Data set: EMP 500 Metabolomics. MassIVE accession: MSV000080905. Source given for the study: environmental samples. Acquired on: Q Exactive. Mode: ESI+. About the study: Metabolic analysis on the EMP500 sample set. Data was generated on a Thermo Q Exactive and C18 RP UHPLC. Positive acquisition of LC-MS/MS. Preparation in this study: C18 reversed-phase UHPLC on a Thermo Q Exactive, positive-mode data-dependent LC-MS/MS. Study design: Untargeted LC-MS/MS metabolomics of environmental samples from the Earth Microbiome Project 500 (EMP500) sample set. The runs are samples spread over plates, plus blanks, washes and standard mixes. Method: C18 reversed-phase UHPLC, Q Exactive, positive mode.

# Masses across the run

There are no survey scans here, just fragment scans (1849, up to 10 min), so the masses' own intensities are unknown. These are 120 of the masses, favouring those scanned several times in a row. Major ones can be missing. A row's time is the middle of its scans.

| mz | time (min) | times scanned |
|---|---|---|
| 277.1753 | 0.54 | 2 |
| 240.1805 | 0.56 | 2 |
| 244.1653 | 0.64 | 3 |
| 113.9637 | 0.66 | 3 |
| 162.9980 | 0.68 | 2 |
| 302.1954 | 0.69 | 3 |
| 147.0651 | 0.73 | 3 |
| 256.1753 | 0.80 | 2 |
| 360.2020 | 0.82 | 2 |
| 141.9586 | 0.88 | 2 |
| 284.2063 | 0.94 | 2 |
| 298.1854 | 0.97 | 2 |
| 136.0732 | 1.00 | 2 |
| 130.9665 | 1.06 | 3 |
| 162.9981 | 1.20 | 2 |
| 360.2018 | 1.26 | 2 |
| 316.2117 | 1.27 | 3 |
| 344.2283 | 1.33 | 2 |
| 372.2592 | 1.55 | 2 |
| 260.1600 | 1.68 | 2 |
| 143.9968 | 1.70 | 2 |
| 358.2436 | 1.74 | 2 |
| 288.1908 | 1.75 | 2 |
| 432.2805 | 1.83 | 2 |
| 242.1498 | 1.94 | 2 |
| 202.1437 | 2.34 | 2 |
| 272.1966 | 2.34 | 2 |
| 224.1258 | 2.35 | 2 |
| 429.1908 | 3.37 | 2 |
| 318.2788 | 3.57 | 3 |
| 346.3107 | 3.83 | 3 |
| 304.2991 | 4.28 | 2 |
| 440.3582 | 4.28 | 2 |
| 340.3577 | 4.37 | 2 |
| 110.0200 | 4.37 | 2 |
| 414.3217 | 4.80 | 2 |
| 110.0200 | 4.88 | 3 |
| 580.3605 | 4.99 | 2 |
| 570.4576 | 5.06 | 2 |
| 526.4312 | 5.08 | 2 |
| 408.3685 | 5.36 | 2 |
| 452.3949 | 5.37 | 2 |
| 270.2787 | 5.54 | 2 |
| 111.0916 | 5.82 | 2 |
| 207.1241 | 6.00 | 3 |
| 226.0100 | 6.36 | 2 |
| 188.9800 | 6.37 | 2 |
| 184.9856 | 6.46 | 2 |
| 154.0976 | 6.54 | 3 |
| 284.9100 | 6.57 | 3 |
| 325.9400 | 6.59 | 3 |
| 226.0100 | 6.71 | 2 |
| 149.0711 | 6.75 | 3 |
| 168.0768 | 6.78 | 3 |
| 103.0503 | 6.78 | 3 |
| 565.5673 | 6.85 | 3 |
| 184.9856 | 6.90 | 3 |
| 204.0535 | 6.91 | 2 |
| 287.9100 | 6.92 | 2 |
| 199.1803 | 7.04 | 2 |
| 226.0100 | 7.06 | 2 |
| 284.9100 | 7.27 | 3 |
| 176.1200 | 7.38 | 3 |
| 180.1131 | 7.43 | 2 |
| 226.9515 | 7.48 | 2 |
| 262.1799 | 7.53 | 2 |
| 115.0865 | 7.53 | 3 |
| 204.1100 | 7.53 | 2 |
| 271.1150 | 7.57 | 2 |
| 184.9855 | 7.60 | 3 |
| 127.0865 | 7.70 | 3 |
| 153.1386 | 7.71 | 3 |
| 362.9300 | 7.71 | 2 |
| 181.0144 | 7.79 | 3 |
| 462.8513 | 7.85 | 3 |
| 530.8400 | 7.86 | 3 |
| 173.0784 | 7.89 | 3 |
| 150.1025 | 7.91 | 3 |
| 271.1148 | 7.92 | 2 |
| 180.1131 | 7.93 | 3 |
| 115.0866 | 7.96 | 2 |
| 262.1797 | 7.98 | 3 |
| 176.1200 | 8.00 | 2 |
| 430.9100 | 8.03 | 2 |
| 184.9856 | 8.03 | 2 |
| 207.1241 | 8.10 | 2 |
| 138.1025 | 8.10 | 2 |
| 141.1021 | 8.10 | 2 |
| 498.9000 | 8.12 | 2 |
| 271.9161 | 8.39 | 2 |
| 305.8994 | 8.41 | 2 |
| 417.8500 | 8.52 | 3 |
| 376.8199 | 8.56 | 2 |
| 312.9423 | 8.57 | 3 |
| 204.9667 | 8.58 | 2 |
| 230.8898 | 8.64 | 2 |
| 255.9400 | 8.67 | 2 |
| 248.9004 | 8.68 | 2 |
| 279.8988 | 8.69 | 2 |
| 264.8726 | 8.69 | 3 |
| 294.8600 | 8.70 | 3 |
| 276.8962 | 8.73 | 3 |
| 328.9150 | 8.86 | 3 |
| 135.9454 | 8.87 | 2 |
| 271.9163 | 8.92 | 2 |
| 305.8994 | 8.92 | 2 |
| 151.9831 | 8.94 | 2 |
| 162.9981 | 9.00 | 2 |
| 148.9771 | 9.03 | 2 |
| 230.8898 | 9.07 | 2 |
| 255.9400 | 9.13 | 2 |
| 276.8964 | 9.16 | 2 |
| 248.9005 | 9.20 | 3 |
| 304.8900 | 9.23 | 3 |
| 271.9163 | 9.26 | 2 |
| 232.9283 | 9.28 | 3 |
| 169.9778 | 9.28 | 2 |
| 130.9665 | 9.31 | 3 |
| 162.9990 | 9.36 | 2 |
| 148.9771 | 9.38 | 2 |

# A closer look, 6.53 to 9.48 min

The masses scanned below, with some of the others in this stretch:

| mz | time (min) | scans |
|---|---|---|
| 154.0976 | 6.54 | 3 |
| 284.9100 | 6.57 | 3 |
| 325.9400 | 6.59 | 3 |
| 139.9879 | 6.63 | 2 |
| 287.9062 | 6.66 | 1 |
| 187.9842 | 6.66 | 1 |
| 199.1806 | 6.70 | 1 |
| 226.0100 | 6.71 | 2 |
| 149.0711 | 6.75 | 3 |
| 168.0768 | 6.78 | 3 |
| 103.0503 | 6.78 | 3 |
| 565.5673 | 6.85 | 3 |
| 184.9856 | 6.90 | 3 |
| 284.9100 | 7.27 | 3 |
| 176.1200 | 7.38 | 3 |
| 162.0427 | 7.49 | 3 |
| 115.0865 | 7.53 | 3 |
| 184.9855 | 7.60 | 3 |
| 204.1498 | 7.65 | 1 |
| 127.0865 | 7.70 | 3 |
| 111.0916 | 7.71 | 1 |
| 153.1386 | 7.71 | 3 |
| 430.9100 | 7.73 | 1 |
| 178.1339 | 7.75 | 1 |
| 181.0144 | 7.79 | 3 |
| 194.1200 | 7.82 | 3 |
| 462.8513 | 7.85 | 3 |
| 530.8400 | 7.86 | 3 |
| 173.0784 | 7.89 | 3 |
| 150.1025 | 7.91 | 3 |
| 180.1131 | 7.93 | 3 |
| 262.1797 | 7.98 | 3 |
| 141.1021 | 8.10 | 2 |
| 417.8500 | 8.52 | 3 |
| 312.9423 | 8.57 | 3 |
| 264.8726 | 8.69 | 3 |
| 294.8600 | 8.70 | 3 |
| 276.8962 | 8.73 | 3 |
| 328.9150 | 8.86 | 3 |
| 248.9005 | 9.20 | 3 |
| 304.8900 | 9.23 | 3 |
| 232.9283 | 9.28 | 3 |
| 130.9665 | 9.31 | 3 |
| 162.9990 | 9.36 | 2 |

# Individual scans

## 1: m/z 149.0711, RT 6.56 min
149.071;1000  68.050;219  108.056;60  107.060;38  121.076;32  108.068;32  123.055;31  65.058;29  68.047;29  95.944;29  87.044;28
C8H9N2O+; most likely C8H8N2O as [M+H]+. No structure assigned.
Peak assignments: 149.071: C8H9N2O+ (precursor); 123.055: C6H7N2O+ (loss of C2H2); 121.076: C7H9N2+ (loss of CO); 108.068: C6H8N2+•; 107.060: C6H7N2+ (loss of C2H2O); 68.050: C4H6N+ (loss of C4H3NO)
Candidates for C8H8N2O [M+H]+, with the chance of each: 3,4-dihydropyrido[1,2-a]pyrimidin-2-one, O=C1CCN2C=CC=CC2=N1, p=14%; 3,4-dihydro-1H-quinoxalin-2-one, O=C1CNc2ccccc2N1, p=5%; something else, p=81%

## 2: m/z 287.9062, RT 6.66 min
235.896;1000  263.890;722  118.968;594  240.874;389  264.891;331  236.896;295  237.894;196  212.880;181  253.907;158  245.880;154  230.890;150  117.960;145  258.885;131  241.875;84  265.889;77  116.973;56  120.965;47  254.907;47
Likely inorganic or metal-containing ion.

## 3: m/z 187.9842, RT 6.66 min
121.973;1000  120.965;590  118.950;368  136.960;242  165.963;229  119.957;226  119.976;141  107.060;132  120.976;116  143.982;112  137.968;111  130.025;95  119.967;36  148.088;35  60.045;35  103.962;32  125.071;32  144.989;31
Likely inorganic or metal-containing ion.

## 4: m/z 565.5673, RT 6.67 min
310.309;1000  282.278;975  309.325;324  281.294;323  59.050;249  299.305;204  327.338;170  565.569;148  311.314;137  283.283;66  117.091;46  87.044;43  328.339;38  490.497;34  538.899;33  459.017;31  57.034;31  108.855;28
[M+H]+ of C36H72N2O2; probably N-[2-(hexadecanoylamino)ethyl]octadecanamide, CCCCCCCCCCCCCCCCCC(=O)NCCNC(=O)CCCCCCCCCCCCCCC or a near isomer. Class: Fatty Acyls.
Peak assignments: 565.569: C36H73N2O2+ (precursor); 327.338: C20H43N2O+; 310.309: C20H40NO+; 309.325: C20H41N2+; 299.305: C18H39N2O+; 282.278: C18H36NO+; 281.294: C18H37N2+; 117.091: C6H13O2+; 87.044: C4H7O2+; 59.050: C3H7O+

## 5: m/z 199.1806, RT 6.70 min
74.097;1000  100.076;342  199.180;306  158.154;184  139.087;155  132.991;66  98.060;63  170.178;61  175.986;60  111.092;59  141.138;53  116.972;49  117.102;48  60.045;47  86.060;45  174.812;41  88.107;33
C11H23N2O+; most likely C11H22N2O as [M+H]+. No structure assigned.
Peak assignments: 199.180: C11H23N2O+ (precursor); 158.154: C9H20NO+ (loss of C2H3N); 141.138: C8H17N2+ (loss of C3H6O); 117.102: C5H13N2O+ (loss of C6H10); 111.092: C6H11N2+ (loss of C5H12O); 100.076: C5H10NO+ (loss of C6H13N); 98.060: C5H8NO+; 86.060: C4H8NO+; 74.097: C4H12N+; 60.045: C2H6NO+
Candidates for C11H22N2O [M+H]+, with the chance of each: 3-cyclohexyl-1,1-diethylurea, CCN(CC)C(=O)NC1CCCCC1, p=36%; something else, p=64%

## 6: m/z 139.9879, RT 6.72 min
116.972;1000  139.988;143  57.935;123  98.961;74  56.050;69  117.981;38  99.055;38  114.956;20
Likely inorganic or metal-containing ion. A better scan would help confirm this.

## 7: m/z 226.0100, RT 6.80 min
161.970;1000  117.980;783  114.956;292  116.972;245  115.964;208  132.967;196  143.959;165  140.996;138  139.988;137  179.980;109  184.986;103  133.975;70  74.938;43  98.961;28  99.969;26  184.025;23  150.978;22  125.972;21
Likely inorganic or metal-containing ion.

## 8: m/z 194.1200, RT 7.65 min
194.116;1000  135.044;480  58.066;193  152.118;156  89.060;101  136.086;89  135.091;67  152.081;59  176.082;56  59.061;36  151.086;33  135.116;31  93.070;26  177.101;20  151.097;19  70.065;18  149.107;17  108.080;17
C11H16NO2+; most likely C11H15NO2 as [M+H]+. No structure assigned.
Peak assignments: 194.116: C11H16NO2+ (precursor); 135.116: C10H15+ (loss of CHNO2); 135.044: C8H7O2+ (loss of C3H9N); 93.070: C7H9+; 58.066: C3H8N+

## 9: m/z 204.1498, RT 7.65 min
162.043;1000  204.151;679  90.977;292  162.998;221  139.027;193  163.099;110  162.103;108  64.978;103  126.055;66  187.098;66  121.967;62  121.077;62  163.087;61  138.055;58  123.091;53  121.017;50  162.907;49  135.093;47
Best ion formula, uncertain: C11H23OS+. What was isolated is the M+1 isotope of that ion.

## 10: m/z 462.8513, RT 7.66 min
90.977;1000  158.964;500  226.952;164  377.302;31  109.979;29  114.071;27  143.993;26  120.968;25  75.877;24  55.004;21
Probably not a sample metabolite as such: salt cluster ion, C4H8O10Cl2Na6K+.

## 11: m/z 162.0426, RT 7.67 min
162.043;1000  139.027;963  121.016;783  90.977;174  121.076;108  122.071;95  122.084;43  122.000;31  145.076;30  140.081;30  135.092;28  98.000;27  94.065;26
No confident formula. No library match.

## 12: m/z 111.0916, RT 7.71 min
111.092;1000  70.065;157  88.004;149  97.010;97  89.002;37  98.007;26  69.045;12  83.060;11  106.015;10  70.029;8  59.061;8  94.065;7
The ion is C6H11N2+.

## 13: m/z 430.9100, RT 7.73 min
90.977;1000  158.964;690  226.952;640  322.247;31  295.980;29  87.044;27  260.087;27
Likely salt cluster ion.

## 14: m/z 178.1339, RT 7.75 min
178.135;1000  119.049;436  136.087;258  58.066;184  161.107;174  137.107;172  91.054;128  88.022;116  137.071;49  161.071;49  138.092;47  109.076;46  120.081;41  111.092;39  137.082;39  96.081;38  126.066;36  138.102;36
Best ion formula, uncertain: C10H16N3+. A better scan would help confirm this.
Peak assignments: 178.135: C10H16N3+ (precursor); 161.107: C10H13N2+ (loss of NH3); 138.102: C7H12N3+ (loss of C3H4); 137.107: C8H13N2+ (loss of C2H3N); 136.087: C7H10N3+ (loss of C3H6); 120.081: C8H10N+ (loss of C2H6N2); 111.092: C6H11N2+ (loss of C4H5N); 109.076: C6H9N2+ (loss of C4H7N); 96.081: C6H10N+ (loss of C4H6N2); 91.054: C7H7+ (loss of C3H9N3); 58.066: C3H8N+

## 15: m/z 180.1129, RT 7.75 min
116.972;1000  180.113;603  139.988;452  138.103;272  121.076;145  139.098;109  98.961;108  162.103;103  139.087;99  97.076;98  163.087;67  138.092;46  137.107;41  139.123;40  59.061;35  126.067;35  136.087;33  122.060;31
C9H14N3O+; most likely C9H13N3O as [M+H]+. No structure assigned.

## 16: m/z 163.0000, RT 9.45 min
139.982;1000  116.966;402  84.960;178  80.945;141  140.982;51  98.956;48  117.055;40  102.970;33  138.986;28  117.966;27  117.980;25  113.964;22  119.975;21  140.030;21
Likely inorganic or metal-containing ion.

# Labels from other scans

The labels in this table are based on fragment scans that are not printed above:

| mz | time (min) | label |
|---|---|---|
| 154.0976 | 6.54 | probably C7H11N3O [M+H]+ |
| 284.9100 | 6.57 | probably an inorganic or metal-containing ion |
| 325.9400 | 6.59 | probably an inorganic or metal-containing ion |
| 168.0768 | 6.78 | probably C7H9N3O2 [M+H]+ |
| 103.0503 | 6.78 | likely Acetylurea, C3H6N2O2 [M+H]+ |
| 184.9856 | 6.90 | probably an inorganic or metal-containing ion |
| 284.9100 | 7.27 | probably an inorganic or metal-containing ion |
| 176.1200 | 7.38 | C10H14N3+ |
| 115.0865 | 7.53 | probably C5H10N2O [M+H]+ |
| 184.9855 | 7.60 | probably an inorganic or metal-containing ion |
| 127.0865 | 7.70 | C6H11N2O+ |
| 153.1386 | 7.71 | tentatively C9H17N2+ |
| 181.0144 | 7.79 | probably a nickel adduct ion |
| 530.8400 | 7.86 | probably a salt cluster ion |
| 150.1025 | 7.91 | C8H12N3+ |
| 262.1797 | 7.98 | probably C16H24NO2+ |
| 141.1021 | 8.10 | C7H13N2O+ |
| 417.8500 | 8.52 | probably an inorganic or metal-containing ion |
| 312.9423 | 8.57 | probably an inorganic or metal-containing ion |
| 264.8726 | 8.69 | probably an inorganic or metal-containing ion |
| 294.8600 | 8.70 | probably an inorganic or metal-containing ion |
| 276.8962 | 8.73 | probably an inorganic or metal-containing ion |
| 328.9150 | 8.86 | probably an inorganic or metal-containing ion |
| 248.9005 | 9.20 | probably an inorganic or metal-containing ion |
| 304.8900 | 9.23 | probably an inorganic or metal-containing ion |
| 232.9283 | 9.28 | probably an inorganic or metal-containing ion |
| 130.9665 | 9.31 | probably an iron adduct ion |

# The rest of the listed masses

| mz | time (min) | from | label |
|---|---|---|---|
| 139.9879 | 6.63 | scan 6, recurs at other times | probably an inorganic or metal-containing ion (perhaps background, or a peak's tail) |
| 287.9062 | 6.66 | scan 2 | probably an inorganic or metal-containing ion |
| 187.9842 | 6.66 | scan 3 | probably an inorganic or metal-containing ion |
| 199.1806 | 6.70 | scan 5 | probably C11H22N2O [M+H]+ |
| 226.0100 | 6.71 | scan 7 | probably an inorganic or metal-containing ion |
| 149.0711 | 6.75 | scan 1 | probably C8H8N2O [M+H]+ |
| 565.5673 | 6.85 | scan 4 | likely N-[2-(hexadecanoylamino)ethyl]octadecanamide or an isomer, C36H72N2O2 [M+H]+, usually a lab contaminant |
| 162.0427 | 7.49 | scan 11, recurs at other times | unlabelled (perhaps background, or a peak's tail) |
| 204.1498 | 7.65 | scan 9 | perhaps an isotope peak of C11H23OS+ |
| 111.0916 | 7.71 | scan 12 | probably C6H11N2+ |
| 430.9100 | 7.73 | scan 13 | probably a salt cluster ion |
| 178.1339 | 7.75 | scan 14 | tentatively C10H16N3+ |
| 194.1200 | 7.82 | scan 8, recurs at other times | probably C11H15NO2 [M+H]+ (perhaps background, or a peak's tail) |
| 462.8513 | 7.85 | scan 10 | probably a salt cluster ion |
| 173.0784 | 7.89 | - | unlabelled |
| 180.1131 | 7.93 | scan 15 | probably C9H13N3O [M+H]+ |
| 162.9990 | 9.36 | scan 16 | probably an inorganic or metal-containing ion |